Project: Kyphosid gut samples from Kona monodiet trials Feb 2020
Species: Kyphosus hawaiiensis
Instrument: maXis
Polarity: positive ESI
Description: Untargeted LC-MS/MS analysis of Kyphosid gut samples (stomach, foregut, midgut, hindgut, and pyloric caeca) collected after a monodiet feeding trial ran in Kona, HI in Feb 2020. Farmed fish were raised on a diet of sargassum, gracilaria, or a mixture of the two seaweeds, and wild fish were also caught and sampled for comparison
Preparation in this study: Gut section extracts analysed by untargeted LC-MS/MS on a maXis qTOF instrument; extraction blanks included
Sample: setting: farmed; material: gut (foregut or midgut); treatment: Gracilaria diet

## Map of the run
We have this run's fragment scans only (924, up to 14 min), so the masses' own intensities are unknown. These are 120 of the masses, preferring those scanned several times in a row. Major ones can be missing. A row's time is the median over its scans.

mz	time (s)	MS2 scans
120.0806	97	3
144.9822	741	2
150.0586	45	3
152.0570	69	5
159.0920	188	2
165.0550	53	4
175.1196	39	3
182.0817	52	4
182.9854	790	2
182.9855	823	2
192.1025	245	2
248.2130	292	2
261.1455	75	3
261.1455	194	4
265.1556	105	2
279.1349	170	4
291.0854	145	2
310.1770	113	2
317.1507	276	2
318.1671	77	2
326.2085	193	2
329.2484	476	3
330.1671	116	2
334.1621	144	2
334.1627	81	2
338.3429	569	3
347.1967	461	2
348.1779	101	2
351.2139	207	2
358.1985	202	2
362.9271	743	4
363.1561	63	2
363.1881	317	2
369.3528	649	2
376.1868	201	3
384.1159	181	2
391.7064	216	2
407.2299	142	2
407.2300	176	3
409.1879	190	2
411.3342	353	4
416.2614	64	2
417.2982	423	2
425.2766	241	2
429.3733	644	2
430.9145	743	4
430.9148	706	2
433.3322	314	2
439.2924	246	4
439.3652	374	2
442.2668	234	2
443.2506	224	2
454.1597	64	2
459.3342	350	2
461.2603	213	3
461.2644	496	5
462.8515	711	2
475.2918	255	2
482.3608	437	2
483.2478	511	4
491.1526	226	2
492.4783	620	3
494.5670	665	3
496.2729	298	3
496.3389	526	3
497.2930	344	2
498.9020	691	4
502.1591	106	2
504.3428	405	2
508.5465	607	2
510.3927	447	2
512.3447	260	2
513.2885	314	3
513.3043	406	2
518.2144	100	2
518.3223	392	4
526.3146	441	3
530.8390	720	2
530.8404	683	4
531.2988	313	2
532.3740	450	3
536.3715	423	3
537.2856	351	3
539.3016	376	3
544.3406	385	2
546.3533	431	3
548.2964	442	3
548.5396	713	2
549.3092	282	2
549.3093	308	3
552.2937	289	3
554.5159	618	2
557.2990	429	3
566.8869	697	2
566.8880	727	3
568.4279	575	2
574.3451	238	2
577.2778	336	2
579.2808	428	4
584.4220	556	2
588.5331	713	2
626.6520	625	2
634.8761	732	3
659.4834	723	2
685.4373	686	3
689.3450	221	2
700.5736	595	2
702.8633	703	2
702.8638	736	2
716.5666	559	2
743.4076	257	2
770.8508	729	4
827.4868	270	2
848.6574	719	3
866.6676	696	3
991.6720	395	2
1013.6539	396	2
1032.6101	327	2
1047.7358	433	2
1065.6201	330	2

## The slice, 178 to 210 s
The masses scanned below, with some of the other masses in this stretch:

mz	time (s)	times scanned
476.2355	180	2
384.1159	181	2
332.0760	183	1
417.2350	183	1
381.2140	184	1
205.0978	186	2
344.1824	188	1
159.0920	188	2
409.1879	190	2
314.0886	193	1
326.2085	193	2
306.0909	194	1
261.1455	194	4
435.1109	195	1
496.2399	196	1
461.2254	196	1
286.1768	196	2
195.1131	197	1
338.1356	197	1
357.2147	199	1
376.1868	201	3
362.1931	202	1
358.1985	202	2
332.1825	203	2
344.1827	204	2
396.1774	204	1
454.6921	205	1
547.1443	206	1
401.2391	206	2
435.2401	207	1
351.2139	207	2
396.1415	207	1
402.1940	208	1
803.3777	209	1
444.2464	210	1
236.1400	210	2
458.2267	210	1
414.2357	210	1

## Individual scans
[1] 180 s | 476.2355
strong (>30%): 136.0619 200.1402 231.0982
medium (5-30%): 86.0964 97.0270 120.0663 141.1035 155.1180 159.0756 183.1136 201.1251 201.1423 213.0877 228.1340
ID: Small ions: 159.0756 C6H11N2O3+, 155.1180 C8H15N2O+, 120.0663 C4H10NO3+, 86.0964 C5H12N+. Commonly read as 86.0964 (leucine or isoleucine immonium), though other structures fit.

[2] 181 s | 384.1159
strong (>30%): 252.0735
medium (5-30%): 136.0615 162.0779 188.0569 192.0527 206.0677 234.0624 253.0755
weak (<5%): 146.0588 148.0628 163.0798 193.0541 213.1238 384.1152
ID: [M+H]+, C14H17N5O8, O=C(O)CC(Nc1ncnc2c1ncn2C1OC(CO)C(O)C1O)C(=O)O, S-N6-succinyladenosine [level 2]. Compound class: Nucleosides, nucleotides, and analogues > Purine nucleosides.
Peaks: m/z 384.1152 C14H18N5O8+ precursor | m/z 234.0624 C9H8N5O3+ (loss of C5H10O5) | m/z 206.0677 C8H8N5O2+ (loss of C6H10O6) | m/z 192.0527 C9H8N2O3+• | m/z 188.0569 C8H6N5O+ (loss of C6H12O7) | m/z 162.0779 C7H8N5+ | m/z 136.0615 C5H6N5+ protonated adenine

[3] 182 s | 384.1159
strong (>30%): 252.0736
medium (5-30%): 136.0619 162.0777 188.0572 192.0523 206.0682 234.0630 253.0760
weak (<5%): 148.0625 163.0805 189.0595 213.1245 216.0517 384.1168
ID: [M+H]+ of S-N6-succinyladenosine (C14H17N5O8); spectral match. C(=O)(O)C(CC(=O)O)Nc1ncnc2c1ncn2C1OC(CO)C(O)C1O. Class: Nucleosides, nucleotides, and analogues / Purine nucleosides.
Peaks: m/z 384.1168 C14H18N5O8+ precursor | m/z 216.0517 C9H6N5O2+ (loss of C5H12O6) | m/z 192.0523 C7H6N5O2+ (loss of C7H12O6) | m/z 188.0572 C8H6N5O+ (loss of C6H12O7) | m/z 162.0777 C7H8N5+ | m/z 148.0625 C6H6N5+ | m/z 136.0619 C5H6N5+ protonated adenine

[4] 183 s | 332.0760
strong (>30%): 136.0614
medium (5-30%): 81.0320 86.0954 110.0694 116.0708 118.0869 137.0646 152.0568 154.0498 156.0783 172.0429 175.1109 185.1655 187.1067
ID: [M+H]+ of C10H14N5O6P, probably Deoxyadenosine monophosphate, Nc1ncnc2c1ncn2C1CC(O)C(COP(=O)(O)O)O1. Likely class: Purine nucleotides.
Chance of each structure for C10H14N5O6P [M+H]+: Deoxyadenosine monophosphate, Nc1ncnc2c1ncn2C1CC(O)C(COP(=O)(O)O)O1, p=0.78 | Nc1ncc2ncn(C3CC(O)C(COP(=O)(O)O)O3)c2n1, p=0.05 | Nc1ncnc2c1ncn2C1CC(OP(=O)(O)O)C(CO)O1, p=0.03 | something else, p=0.14
Peaks: m/z 187.1067 C8H15N2O3+ (loss of C2N3O3P) | m/z 154.0498 C7H8NO3+ (loss of C3H7N4O3P) | m/z 152.0568 C5H6N5O+ (loss of C5H9O5P) | m/z 136.0614 C5H6N5+ protonated adenine | m/z 118.0869 C5H12NO2+ | m/z 116.0708 C5H10NO2+ | m/z 86.0954 C5H12N+

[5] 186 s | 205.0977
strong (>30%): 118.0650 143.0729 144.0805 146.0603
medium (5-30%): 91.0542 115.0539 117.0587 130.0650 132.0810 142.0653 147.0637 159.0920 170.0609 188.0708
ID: [M+H]+ of Tryptophan (C11H12N2O2); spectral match. c1ccc2[nH]cc(CC(N)C(=O)O)c2c1. Belongs to Organoheterocyclic compounds / Indoles and derivatives.
Peaks: m/z 188.0708 C11H10NO2+ (loss of NH3) | m/z 170.0609 C11H8NO+ (loss of H2O + NH3) | m/z 159.0920 C10H11N2+ tryptophan immonium | m/z 146.0603 C9H8NO+ (loss of C2H5NO) | m/z 144.0805 C10H10N+ (loss of CH3NO2) | m/z 143.0729 C10H9N+• | m/z 142.0653 C10H8N+ (loss of CH5NO2) | m/z 132.0810 C9H10N+ (piece *Cc1c[nH]c2ccccc12) | m/z 130.0650 C9H8N+ indolylmethyl (quinolinium) | m/z 118.0650 C8H8N+ (piece *c1c[nH]c2ccccc12) | m/z 115.0539 C9H7+ (loss of C2H6N2O2) | m/z 91.0542 C7H7+ (loss of C4H6N2O2)

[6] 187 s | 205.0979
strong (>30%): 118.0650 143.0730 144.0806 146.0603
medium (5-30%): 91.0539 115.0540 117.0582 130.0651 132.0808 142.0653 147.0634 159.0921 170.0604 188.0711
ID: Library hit: Tryptophan; C11H12N2O2; [M+H]+; NC(Cc1c[nH]c2ccccc12)C(=O)O. Class: Organoheterocyclic compounds > Indoles and derivatives.
Peaks: m/z 188.0711 C11H10NO2+ (loss of NH3) | m/z 170.0604 C11H8NO+ (loss of H2O + NH3) | m/z 159.0921 C10H11N2+ tryptophan immonium | m/z 146.0603 C9H8NO+ (loss of C2H5NO) | m/z 144.0806 C10H10N+ (loss of CH3NO2) | m/z 143.0730 C10H9N+• | m/z 142.0653 C10H8N+ (loss of CH5NO2) | m/z 132.0808 C9H10N+ (piece *Cc1c[nH]c2ccccc12) | m/z 130.0651 C9H8N+ indolylmethyl (quinolinium) | m/z 118.0650 C8H8N+ (piece *c1c[nH]c2ccccc12) | m/z 115.0540 C9H7+ (loss of C2H6N2O2) | m/z 91.0539 C7H7+ (loss of C4H6N2O2)

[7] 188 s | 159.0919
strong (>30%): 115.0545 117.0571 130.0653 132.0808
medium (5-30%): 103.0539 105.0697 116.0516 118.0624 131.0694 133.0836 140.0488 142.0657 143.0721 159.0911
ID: Likely formula C10H10N2 ([M+H]+, ion C10H11N2+). Likely class: Indoles and derivatives.
Chance of each structure for C10H10N2 [M+H]+: 1,2,3,4-tetrahydropyrrolo[2,3-b]indole, c1ccc2c3c([nH]c2c1)NCC3, p=0.39 | 3-(aziridin-2-yl)-1H-indole, c1ccc2c(C3CN3)c[nH]c2c1, p=0.10 | 2-(1H-indol-3-yl)ethanimine, N=CCc1c[nH]c2ccccc12, p=0.06 | something else, p=0.45
Peaks: m/z 159.0911 C10H11N2+ precursor | m/z 142.0657 C10H8N+ (loss of NH3) | m/z 132.0808 C9H10N+ (loss of HCN) | m/z 130.0653 C9H8N+ (loss of CH3N) | m/z 117.0571 C8H7N+• | m/z 115.0545 C9H7+ (loss of CH4N2) | m/z 105.0697 C8H9+ (loss of C2H2N2) | m/z 103.0539 C8H7+ (loss of C2H4N2)

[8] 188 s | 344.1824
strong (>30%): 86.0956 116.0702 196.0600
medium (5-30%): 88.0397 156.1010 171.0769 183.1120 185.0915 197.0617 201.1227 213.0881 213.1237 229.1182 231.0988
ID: Likely formula C15H25N3O6 ([M+H]+, ion C15H26N3O6+). Likely class: Polypeptides.
Chance of each structure for C15H25N3O6 [M+H]+: Ile-Asp-Pro, CCC(C)C(N)C(=O)NC(CC(=O)O)C(=O)N1CCCC1C(=O)O, p=0.18 | Leu-Asp-Pro, CC(C)CC(N)C(=O)NC(CC(=O)O)C(=O)N1CCCC1C(=O)O, p=0.17 | something else, p=0.65
Peaks: m/z 231.0988 C12H13N3O2+• | m/z 229.1182 C10H17N2O4+ (loss of C5H9NO2) | m/z 213.1237 C10H17N2O3+ (loss of C5H9NO3) | m/z 213.0881 C12H11N3O+• | m/z 201.1227 C9H17N2O3+ (loss of C6H9NO3) | m/z 196.0600 C9H10NO4+ (loss of C6H16N2O2) | m/z 185.0915 C8H13N2O3+ (loss of C7H13NO3) | m/z 183.1120 C9H15N2O2+ (loss of C6H11NO4) | m/z 171.0769 C7H11N2O3+ (loss of C8H15NO3) | m/z 156.1010 C8H14NO2+ (loss of C7H12N2O4) | m/z 116.0702 C5H10NO2+ | m/z 88.0397 C3H6NO2+ | m/z 86.0956 C5H12N+

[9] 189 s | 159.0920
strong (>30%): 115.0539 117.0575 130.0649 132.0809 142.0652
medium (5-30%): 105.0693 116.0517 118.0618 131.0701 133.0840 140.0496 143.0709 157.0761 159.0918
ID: Likely formula C10H10N2 ([M+H]+, ion C10H11N2+). Likely class: Indoles and derivatives.
Chance of each structure for C10H10N2 [M+H]+: 1,2,3,4-tetrahydropyrrolo[2,3-b]indole, c1ccc2c3c([nH]c2c1)NCC3, p=0.39 | 3-(aziridin-2-yl)-1H-indole, c1ccc2c(C3CN3)c[nH]c2c1, p=0.10 | 2-(1H-indol-3-yl)ethanimine, N=CCc1c[nH]c2ccccc12, p=0.06 | something else, p=0.45
Peaks: m/z 159.0918 C10H11N2+ precursor | m/z 142.0652 C10H8N+ (loss of NH3) | m/z 132.0809 C9H10N+ (loss of HCN) | m/z 130.0649 C9H8N+ (loss of CH3N) | m/z 117.0575 C8H7N+• | m/z 115.0539 C9H7+ (loss of CH4N2) | m/z 105.0693 C8H9+ (loss of C2H2N2)

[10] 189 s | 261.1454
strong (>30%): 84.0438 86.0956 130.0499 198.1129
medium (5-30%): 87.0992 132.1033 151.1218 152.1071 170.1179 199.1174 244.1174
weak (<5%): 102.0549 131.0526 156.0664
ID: [M+H]+ of C11H20N2O5. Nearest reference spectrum gamma-Glutamylleucine, C(C)(C)CC(NC(=O)CCC(N)C(=O)O)C(=O)O; the fit is partial, so an isomer is as likely. (Organic acids and derivatives / Carboxylic acids and derivatives).
Peaks: m/z 244.1174 C11H18NO5+ (loss of NH3) | m/z 198.1129 C10H16NO3+ (loss of CH5NO2) | m/z 170.1179 C9H16NO2+ (loss of C2H5NO3) | m/z 152.1071 C9H14NO+ (loss of C2H7NO4) | m/z 130.0499 C5H8NO3+ (loss of C6H13NO2) | m/z 102.0549 C4H8NO2+ (loss of C7H13NO3) | m/z 86.0956 C5H12N+ (loss of C6H9NO5) | m/z 84.0438 C4H6NO+ (loss of C7H15NO4)

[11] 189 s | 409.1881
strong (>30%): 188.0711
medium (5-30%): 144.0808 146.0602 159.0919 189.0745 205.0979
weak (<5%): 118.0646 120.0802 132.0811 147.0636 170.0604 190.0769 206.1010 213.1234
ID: Comes out with scan 5, and the two masses fit one molecule, C11H12N2O2, as [M+H]+ there and [2M+H]+ here. So this ion is probably C22H25N4O4+.
Peaks: m/z 205.0979 C11H13N2O2+ | m/z 188.0711 C11H10NO2+ | m/z 159.0919 C10H11N2+ | m/z 146.0602 C9H8NO+ | m/z 144.0808 C10H10N+

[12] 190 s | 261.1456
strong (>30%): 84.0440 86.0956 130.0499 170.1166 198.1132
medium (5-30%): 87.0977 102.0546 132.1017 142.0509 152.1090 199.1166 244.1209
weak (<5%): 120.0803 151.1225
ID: Level 2: gamma-Glutamylleucine | C11H20N2O5 | [M+H]+ | CC(C)CC(NC(=O)CCC(N)C(=O)O)C(=O)O Regioisomers cannot be ruled out by MS2. (Carboxylic acids and derivatives).
Peaks: m/z 198.1132 C10H16NO3+ (loss of CH5NO2) | m/z 170.1166 C9H16NO2+ (loss of C2H5NO3) | m/z 132.1017 C6H14NO2+ (loss of C5H7NO3) | m/z 130.0499 C5H8NO3+ (loss of C6H13NO2) | m/z 86.0956 C5H12N+ (loss of C6H9NO5) | m/z 84.0440 C4H6NO+ (loss of C7H15NO4)

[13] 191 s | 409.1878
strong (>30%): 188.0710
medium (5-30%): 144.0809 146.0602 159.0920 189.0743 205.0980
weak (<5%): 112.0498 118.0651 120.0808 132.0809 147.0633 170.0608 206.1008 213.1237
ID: Comes out with scan 5, and the two masses fit one molecule, C11H12N2O2, as [M+H]+ there and [2M+H]+ here. So this ion is probably C22H25N4O4+.
Peaks: m/z 205.0980 C11H13N2O2+ | m/z 188.0710 C11H10NO2+ | m/z 159.0920 C10H11N2+ | m/z 146.0602 C9H8NO+ | m/z 144.0809 C10H10N+

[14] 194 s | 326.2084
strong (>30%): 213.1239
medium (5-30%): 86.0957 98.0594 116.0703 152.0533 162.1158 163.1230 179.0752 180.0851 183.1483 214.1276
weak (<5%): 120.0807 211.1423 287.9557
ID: Tentatively Ile-Pro-Pro, CCC(C)C(N)C(=O)N1CCCC1C(=O)N1CCCC1C(=O)O or a related isomer (C16H27N3O4, [M+H]+). Likely class: Polypeptides.
Peaks: m/z 213.1239 C10H17N2O3+ (loss of C6H11NO) | m/z 183.1483 C10H19N2O+ (loss of C6H9NO3) | m/z 163.1230 C10H15N2+ (loss of C6H13NO4) | m/z 120.0807 C8H10N+ | m/z 116.0703 C5H10NO2+ | m/z 98.0594 C5H8NO+ | m/z 86.0957 C5H12N+

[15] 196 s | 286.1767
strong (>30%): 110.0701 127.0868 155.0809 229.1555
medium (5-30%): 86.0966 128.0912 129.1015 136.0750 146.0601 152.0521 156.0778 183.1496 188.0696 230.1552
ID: Likely formula C13H23N3O4 ([M+H]+, ion C13H24N3O4+). Likely class: Polypeptides.
Chance of each structure for C13H23N3O4 [M+H]+: Gly-Pro-Ile, CCC(C)C(NC(=O)C1CCCN1C(=O)CN)C(=O)O, p=0.15 | Gly-Pro-Leu, CC(C)CC(NC(=O)C1CCCN1C(=O)CN)C(=O)O, p=0.13 | something else, p=0.72
Peaks: m/z 229.1555 C11H21N2O3+ (loss of C2H3NO) | m/z 183.1496 C10H19N2O+ (loss of C3H5NO3) | m/z 155.0809 C7H11N2O2+ (loss of C6H13NO2) | m/z 146.0601 C9H8NO+ | m/z 136.0750 C8H10NO+ (loss of C5H14N2O3) | m/z 129.1015 C6H13N2O+ (loss of C7H11NO3) | m/z 127.0868 C6H11N2O+ (loss of C7H13NO3) | m/z 86.0966 C5H12N+

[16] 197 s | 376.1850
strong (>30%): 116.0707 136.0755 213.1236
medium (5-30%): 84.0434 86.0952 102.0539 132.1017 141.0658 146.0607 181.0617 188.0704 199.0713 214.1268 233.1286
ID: Tentatively Tyr-Pro-Pro, NC(Cc1ccc(O)cc1)C(=O)N1CCCC1C(=O)N1CCCC1C(=O)O or a related isomer (C19H25N3O5, [M+H]+). Likely class: Polypeptides.
Peaks: m/z 233.1286 C13H17N2O2+ (loss of C6H9NO3) | m/z 213.1236 C10H17N2O3+ (loss of C9H9NO2) | m/z 199.0713 C8H11N2O4+ (loss of C11H15NO) | m/z 188.0704 C11H10NO2+ (loss of C8H16N2O3) | m/z 146.0607 C9H8NO+ | m/z 141.0658 C6H9N2O2+ | m/z 136.0755 C8H10NO+ | m/z 132.1017 C6H14NO2+ | m/z 116.0707 C5H10NO2+ | m/z 102.0539 C4H8NO2+ | m/z 84.0434 C4H6NO+

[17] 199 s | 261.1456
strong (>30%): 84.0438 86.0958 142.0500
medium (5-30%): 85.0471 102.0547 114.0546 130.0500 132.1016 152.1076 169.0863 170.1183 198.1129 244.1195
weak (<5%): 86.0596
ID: gamma-Glutamylleucine, CC(C)CC(NC(=O)CCC(N)C(=O)O)C(=O)O or a close isomer (C11H20N2O5, [M+H]+). Likely class: Carboxylic acids and derivatives.
Chance of each structure for C11H20N2O5 [M+H]+: gamma-Glutamylleucine, CC(C)CC(NC(=O)CCC(N)C(=O)O)C(=O)O, p=0.48 | gamma-Glu-Ile, CCC(C)C(NC(=O)CCC(N)C(=O)O)C(=O)O, p=0.05 | CC(C)CC(NC(CCC(N)=O)C(=O)O)C(=O)O, p=0.04 | Glu-Leu, CC(C)CC(NC(=O)C(N)CCC(=O)O)C(=O)O, p=0.03 | something else, p=0.40
Peaks: m/z 198.1129 C10H16NO3+ (loss of CH5NO2) | m/z 170.1183 C9H16NO2+ (loss of C2H5NO3) | m/z 169.0863 C9H13O3+ (loss of C2H8N2O2) | m/z 152.1076 C9H14NO+ (loss of C2H7NO4) | m/z 142.0500 C6H8NO3+ (loss of C5H13NO2) | m/z 132.1016 C6H14NO2+ (loss of C5H7NO3) | m/z 130.0500 C5H8NO3+ (loss of C6H13NO2) | m/z 114.0546 C5H8NO2+ (loss of C6H13NO3) | m/z 102.0547 C4H8NO2+ (loss of C7H13NO3) | m/z 86.0958 C5H12N+ (loss of C6H9NO5) | m/z 86.0596 C4H8NO+ (loss of C7H13NO4) | m/z 84.0438 C4H6NO+ (loss of C7H15NO4)

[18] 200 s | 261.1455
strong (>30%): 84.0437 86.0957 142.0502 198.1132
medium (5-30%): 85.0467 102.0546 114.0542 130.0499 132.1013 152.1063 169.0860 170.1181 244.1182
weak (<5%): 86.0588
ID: gamma-Glutamylleucine, CC(C)CC(NC(=O)CCC(N)C(=O)O)C(=O)O or a close isomer (C11H20N2O5, [M+H]+). Likely class: Carboxylic acids and derivatives.
Chance of each structure for C11H20N2O5 [M+H]+: gamma-Glutamylleucine, CC(C)CC(NC(=O)CCC(N)C(=O)O)C(=O)O, p=0.48 | gamma-Glu-Ile, CCC(C)C(NC(=O)CCC(N)C(=O)O)C(=O)O, p=0.05 | CC(C)CC(NC(CCC(N)=O)C(=O)O)C(=O)O, p=0.04 | Glu-Leu, CC(C)CC(NC(=O)C(N)CCC(=O)O)C(=O)O, p=0.03 | something else, p=0.40
Peaks: m/z 244.1182 C11H18NO5+ (loss of NH3) | m/z 198.1132 C10H16NO3+ (loss of CH5NO2) | m/z 170.1181 C9H16NO2+ (loss of C2H5NO3) | m/z 169.0860 C9H13O3+ (loss of C2H8N2O2) | m/z 152.1063 C9H14NO+ (loss of C2H7NO4) | m/z 142.0502 C6H8NO3+ (loss of C5H13NO2) | m/z 132.1013 C6H14NO2+ (loss of C5H7NO3) | m/z 130.0499 C5H8NO3+ (loss of C6H13NO2) | m/z 114.0542 C5H8NO2+ (loss of C6H13NO3) | m/z 102.0546 C4H8NO2+ (loss of C7H13NO3) | m/z 86.0957 C5H12N+ (loss of C6H9NO5) | m/z 84.0437 C4H6NO+ (loss of C7H15NO4)

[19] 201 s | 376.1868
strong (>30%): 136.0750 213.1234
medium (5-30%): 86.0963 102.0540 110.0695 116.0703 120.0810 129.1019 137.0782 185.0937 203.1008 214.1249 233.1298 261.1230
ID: Tentatively Tyr-Pro-Pro, NC(Cc1ccc(O)cc1)C(=O)N1CCCC1C(=O)N1CCCC1C(=O)O or a related isomer (C19H25N3O5, [M+H]+). Likely class: Polypeptides.
Peaks: m/z 261.1230 C14H17N2O3+ (loss of C5H9NO2) | m/z 213.1234 C10H17N2O3+ (loss of C9H9NO2) | m/z 136.0750 C8H10NO+ | m/z 129.1019 C6H13N2O+ | m/z 120.0810 C8H10N+ | m/z 116.0703 C5H10NO2+ | m/z 102.0540 C4H8NO2+ | m/z 86.0963 C5H12N+

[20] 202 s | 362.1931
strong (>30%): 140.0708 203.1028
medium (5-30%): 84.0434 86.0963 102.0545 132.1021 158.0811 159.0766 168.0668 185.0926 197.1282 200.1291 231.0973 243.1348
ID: Likely formula C15H27N3O7 ([M+H]+, ion C15H28N3O7+).
Chance of each structure for C15H27N3O7 [M+H]+: Thr-Glu-Leu, CC(C)CC(NC(=O)C(CCC(=O)O)NC(=O)C(N)C(C)O)C(=O)O, p=0.16 | Thr-Glu-Ile, CCC(C)C(NC(=O)C(CCC(=O)O)NC(=O)C(N)C(C)O)C(=O)O, p=0.14 | something else, p=0.70
Peaks: m/z 243.1348 C11H19N2O4+ (loss of C4H9NO3) | m/z 231.0973 C9H15N2O5+ (loss of C6H13NO2) | m/z 203.1028 C8H15N2O4+ (loss of C7H13NO3) | m/z 197.1282 C10H17N2O2+ (loss of C5H11NO5) | m/z 185.0926 C8H13N2O3+ (loss of C7H15NO4) | m/z 159.0766 C6H11N2O3+ | m/z 158.0811 C7H12NO3+ | m/z 140.0708 C7H10NO2+ | m/z 132.1021 C6H14NO2+ | m/z 102.0545 C4H8NO2+ | m/z 86.0963 C5H12N+ | m/z 84.0434 C4H6NO+

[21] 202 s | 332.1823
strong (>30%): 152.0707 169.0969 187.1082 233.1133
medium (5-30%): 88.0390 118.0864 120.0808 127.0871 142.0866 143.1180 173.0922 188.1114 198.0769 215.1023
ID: Likely formula C14H25N3O6 ([M+H]+, ion C14H26N3O6+).
Chance of each structure for C14H25N3O6 [M+H]+: Asp-Val-Val, CC(C)C(NC(=O)C(NC(=O)C(N)CC(=O)O)C(C)C)C(=O)O, p=0.11 | something else, p=0.89
Peaks: m/z 233.1133 C9H17N2O5+ (loss of C5H9NO) | m/z 215.1023 C9H15N2O4+ (loss of C5H11NO2) | m/z 198.0769 C9H12NO4+ (loss of C5H14N2O2) | m/z 187.1082 C8H15N2O3+ (loss of C6H11NO3) | m/z 173.0922 C7H13N2O3+ (loss of C7H13NO3) | m/z 169.0969 C8H13N2O2+ (loss of C6H13NO4) | m/z 152.0707 C8H10NO2+ (loss of C6H16N2O4) | m/z 143.1180 C7H15N2O+ (loss of C7H11NO5) | m/z 142.0866 C7H12NO2+ (loss of C7H14N2O4) | m/z 127.0871 C6H11N2O+ | m/z 120.0808 C8H10N+ | m/z 118.0864 C5H12NO2+ | m/z 88.0390 C3H6NO2+

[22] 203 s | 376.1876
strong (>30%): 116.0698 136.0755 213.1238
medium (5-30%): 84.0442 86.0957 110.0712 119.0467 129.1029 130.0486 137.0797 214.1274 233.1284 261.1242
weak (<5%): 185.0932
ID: Tentatively Tyr-Pro-Pro, NC(Cc1ccc(O)cc1)C(=O)N1CCCC1C(=O)N1CCCC1C(=O)O or a related isomer (C19H25N3O5, [M+H]+). Likely class: Polypeptides.
Peaks: m/z 261.1242 C14H17N2O3+ (loss of C5H9NO2) | m/z 233.1284 C13H17N2O2+ (loss of C6H9NO3) | m/z 213.1238 C10H17N2O3+ (loss of C9H9NO2) | m/z 136.0755 C8H10NO+ | m/z 129.1029 C6H13N2O+ | m/z 116.0698 C5H10NO2+ | m/z 110.0712 C5H8N3+ | m/z 86.0957 C5H12N+ | m/z 84.0442 C4H6NO+

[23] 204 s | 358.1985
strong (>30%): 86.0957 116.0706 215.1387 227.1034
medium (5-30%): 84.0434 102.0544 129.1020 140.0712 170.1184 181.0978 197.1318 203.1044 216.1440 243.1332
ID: Tentatively Glu-Leu-Pro, CC(C)CC(NC(=O)C(N)CCC(=O)O)C(=O)N1CCCC1C(=O)O or a related isomer (C16H27N3O6, [M+H]+). Likely class: Carboxylic acids and derivatives.
Chance of each structure for C16H27N3O6 [M+H]+: Glu-Leu-Pro, CC(C)CC(NC(=O)C(N)CCC(=O)O)C(=O)N1CCCC1C(=O)O, p=0.27 | Glu-Ile-Pro, CCC(C)C(NC(=O)C(N)CCC(=O)O)C(=O)N1CCCC1C(=O)O, p=0.12 | something else, p=0.61
Peaks: m/z 243.1332 C11H19N2O4+ (loss of C5H9NO2) | m/z 227.1034 C10H15N2O4+ (loss of C6H13NO2) | m/z 215.1387 C10H19N2O3+ (loss of C6H9NO3) | m/z 197.1318 C15H17+ | m/z 181.0978 C9H13N2O2+ (loss of C7H15NO4) | m/z 170.1184 C9H16NO2+ (loss of C7H12N2O4) | m/z 140.0712 C7H10NO2+ | m/z 129.1020 C6H13N2O+ | m/z 116.0706 C5H10NO2+ | m/z 102.0544 C4H8NO2+ | m/z 86.0957 C5H12N+ | m/z 84.0434 C4H6NO+

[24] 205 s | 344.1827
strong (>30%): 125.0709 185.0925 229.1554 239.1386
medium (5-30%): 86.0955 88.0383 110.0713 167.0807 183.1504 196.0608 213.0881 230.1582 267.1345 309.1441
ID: Tentatively Asp-Pro-Ile, CCC(C)C(NC(=O)C1CCCN1C(=O)C(N)CC(=O)O)C(=O)O or a related isomer (C15H25N3O6, [M+H]+).
Chance of each structure for C15H25N3O6 [M+H]+: Asp-Pro-Ile, CCC(C)C(NC(=O)C1CCCN1C(=O)C(N)CC(=O)O)C(=O)O, p=0.17 | Asp-Pro-Leu, CC(C)CC(NC(=O)C1CCCN1C(=O)C(N)CC(=O)O)C(=O)O, p=0.12 | something else, p=0.71
Peaks: m/z 309.1441 C15H21N2O5+ (loss of H2O + NH3) | m/z 267.1345 C13H19N2O4+ (loss of C2H7NO2) | m/z 239.1386 C12H19N2O3+ (loss of C3H7NO3) | m/z 229.1554 C11H21N2O3+ (loss of C4H5NO3) | m/z 213.0881 C12H11N3O+• | m/z 196.0608 C9H10NO4+ (loss of C6H16N2O2) | m/z 185.0925 C8H13N2O3+ (loss of C7H13NO3) | m/z 167.0807 C8H11N2O2+ (loss of C7H15NO4) | m/z 125.0709 C6H9N2O+ | m/z 110.0713 C5H8N3+ | m/z 88.0383 C3H6NO2+ | m/z 86.0955 C5H12N+

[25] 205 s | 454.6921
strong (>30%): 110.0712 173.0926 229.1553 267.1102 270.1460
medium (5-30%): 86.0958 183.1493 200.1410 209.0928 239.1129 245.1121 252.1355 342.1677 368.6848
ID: Small ions: 86.0958 C5H12N+.

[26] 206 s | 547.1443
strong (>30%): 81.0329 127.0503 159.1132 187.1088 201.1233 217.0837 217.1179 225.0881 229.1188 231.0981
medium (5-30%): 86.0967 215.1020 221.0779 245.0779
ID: Tentatively Cc1cn(C2CC(O)C(COP(=O)(O)OC3CC(n4cc(C)c(=O)[nH]c4=O)OC3CO)O2)c(=O)[nH]c1=O or a related isomer (C20H27N4O12P, [M+H]+).
Chance of each structure for C20H27N4O12P [M+H]+: Cc1cn(C2CC(O)C(COP(=O)(O)OC3CC(n4cc(C)c(=O)[nH]c4=O)OC3CO)O2)c(=O)[nH]c1=O, p=0.40 | Cc1cn(C2CC(O)C(COP(=O)(O)OCC3OC(n4cc(C)c(=O)[nH]c4=O)CC3O)O2)c(=O)[nH]c1=O, p=0.16 | Cc1cn(C2CC(OP(=O)(O)OC3CC(n4cc(C)c(=O)[nH]c4=O)OC3CO)C(CO)O2)c(=O)[nH]c1=O, p=0.08 | Cc1cn(C2CC(OP(=O)(O)OCC3(CO)Cc4c(C)c(=O)[nH]c(=O)n4CO3)C(CO)O2)c(=O)[nH]c1=O, p=0.03 | something else, p=0.33
Peaks: m/z 225.0881 C8H18O5P+ | m/z 221.0779 C7H13N2O6+ | m/z 217.1179 C9H17N2O4+ | m/z 215.1020 C9H15N2O4+ | m/z 201.1233 C9H17N2O3+ | m/z 159.1132 C7H15N2O2+ | m/z 127.0503 C5H7N2O2+ | m/z 86.0967 C5H12N+ | m/z 81.0329 C5H5O+

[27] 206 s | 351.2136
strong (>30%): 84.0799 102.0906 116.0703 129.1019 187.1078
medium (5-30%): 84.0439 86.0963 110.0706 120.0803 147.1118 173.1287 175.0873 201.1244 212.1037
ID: Small ions: 147.1118 C6H15N2O2+, 120.0803 C8H10N+, 116.0703 C5H10NO2+, 110.0706 C5H8N3+, 86.0963 C5H12N+, 84.0799 C5H10N+, 84.0439 C4H6NO+. Commonly read as 120.0803 (phenylalanine immonium), 110.0706 (histidine immonium), 86.0963 (leucine or isoleucine immonium), though other structures fit. Ranked ion formulas (unconfirmed): C15H31N2O7+ 0.18.

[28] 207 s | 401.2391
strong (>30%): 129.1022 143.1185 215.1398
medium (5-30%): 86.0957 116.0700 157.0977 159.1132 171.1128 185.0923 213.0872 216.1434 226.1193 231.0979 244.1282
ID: Ion formula probably C18H33N4O6+. A better scan would help confirm this.
Peaks: m/z 244.1282 C10H18N3O4+ (loss of C8H15NO2) | m/z 231.0979 C9H15N2O5+ (loss of C9H18N2O) | m/z 226.1193 C10H16N3O3+ (loss of C8H17NO3) | m/z 215.1398 C10H19N2O3+ (loss of C8H14N2O3) | m/z 213.0872 C9H13N2O4+ (loss of C9H20N2O2) | m/z 185.0923 C8H13N2O3+ | m/z 171.1128 C8H15N2O2+ | m/z 159.1132 C7H15N2O2+ | m/z 157.0977 C7H13N2O2+ | m/z 143.1185 C7H15N2O+ | m/z 129.1022 C6H13N2O+ | m/z 116.0700 C5H10NO2+ | m/z 86.0957 C5H12N+

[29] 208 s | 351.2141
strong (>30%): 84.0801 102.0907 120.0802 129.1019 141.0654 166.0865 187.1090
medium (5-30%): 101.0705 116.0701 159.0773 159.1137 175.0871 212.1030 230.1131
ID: Small ions: 141.0654 C6H9N2O2+, 120.0802 C8H10N+, 116.0701 C5H10NO2+, 101.0705 C4H9N2O+, 84.0801 C5H10N+. Commonly read as 120.0802 (phenylalanine immonium), 84.0801 (lysine or pipecolate immonium), though other structures fit.

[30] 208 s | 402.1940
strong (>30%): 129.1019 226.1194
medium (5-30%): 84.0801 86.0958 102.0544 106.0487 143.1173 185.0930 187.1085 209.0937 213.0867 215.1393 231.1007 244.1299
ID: Small ions: 102.0544 C4H8NO2+, 86.0958 C5H12N+, 84.0801 C5H10N+. Commonly read as 86.0958 (leucine or isoleucine immonium), though other structures fit.

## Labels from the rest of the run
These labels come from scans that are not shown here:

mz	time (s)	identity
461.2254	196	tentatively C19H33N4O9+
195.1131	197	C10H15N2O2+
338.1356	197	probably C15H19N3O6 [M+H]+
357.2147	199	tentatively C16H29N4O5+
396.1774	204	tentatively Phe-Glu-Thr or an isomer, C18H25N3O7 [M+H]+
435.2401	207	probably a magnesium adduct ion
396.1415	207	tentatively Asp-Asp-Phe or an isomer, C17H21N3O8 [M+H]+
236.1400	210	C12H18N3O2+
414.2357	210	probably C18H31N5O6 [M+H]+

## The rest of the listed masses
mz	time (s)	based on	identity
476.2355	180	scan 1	no label
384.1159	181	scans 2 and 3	putatively S-N6-succinyladenosine, C14H17N5O8 [M+H]+
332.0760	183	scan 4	likely Deoxyadenosine monophosphate, C10H14N5O6P [M+H]+
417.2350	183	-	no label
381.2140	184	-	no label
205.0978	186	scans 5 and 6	putatively Tryptophan, C11H12N2O2 [M+H]+
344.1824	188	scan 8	probably C15H25N3O6 [M+H]+
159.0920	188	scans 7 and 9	probably C10H10N2 [M+H]+
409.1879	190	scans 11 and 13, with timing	probably [2M+H]+ of the molecule that gives 205.0978 (putatively Tryptophan)
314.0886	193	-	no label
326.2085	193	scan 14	tentatively Ile-Pro-Pro or an isomer, C16H27N3O4 [M+H]+
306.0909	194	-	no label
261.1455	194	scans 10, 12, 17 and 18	putatively gamma-Glutamylleucine or an isomer, C11H20N2O5 [M+H]+
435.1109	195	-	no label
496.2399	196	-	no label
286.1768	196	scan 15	probably C13H23N3O4 [M+H]+
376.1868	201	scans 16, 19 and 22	tentatively Tyr-Pro-Pro or an isomer, C19H25N3O5 [M+H]+
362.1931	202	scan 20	probably C15H27N3O7 [M+H]+
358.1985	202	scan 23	tentatively Glu-Leu-Pro or an isomer, C16H27N3O6 [M+H]+
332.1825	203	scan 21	probably C14H25N3O6 [M+H]+
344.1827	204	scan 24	tentatively Asp-Pro-Ile or an isomer, C15H25N3O6 [M+H]+
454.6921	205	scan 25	no label
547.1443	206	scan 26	tentatively Cc1cn(C2CC(O)C(COP(=O)(O)OC3CC(n4cc(C)c(=O)[nH]c4=O)OC3CO)O2)c(=O)[nH]c1=O or an isomer, C20H27N4O12P [M+H]+
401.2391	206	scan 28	tentatively C18H33N4O6+
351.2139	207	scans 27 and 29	no label
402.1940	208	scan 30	no label
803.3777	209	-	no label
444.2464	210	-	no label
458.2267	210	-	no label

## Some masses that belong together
- At 186 s, 2 masses probably come from one molecule, putatively Tryptophan (C11H12N2O2): 205.0978 [M+H]+ and 409.1879 [2M+H]+.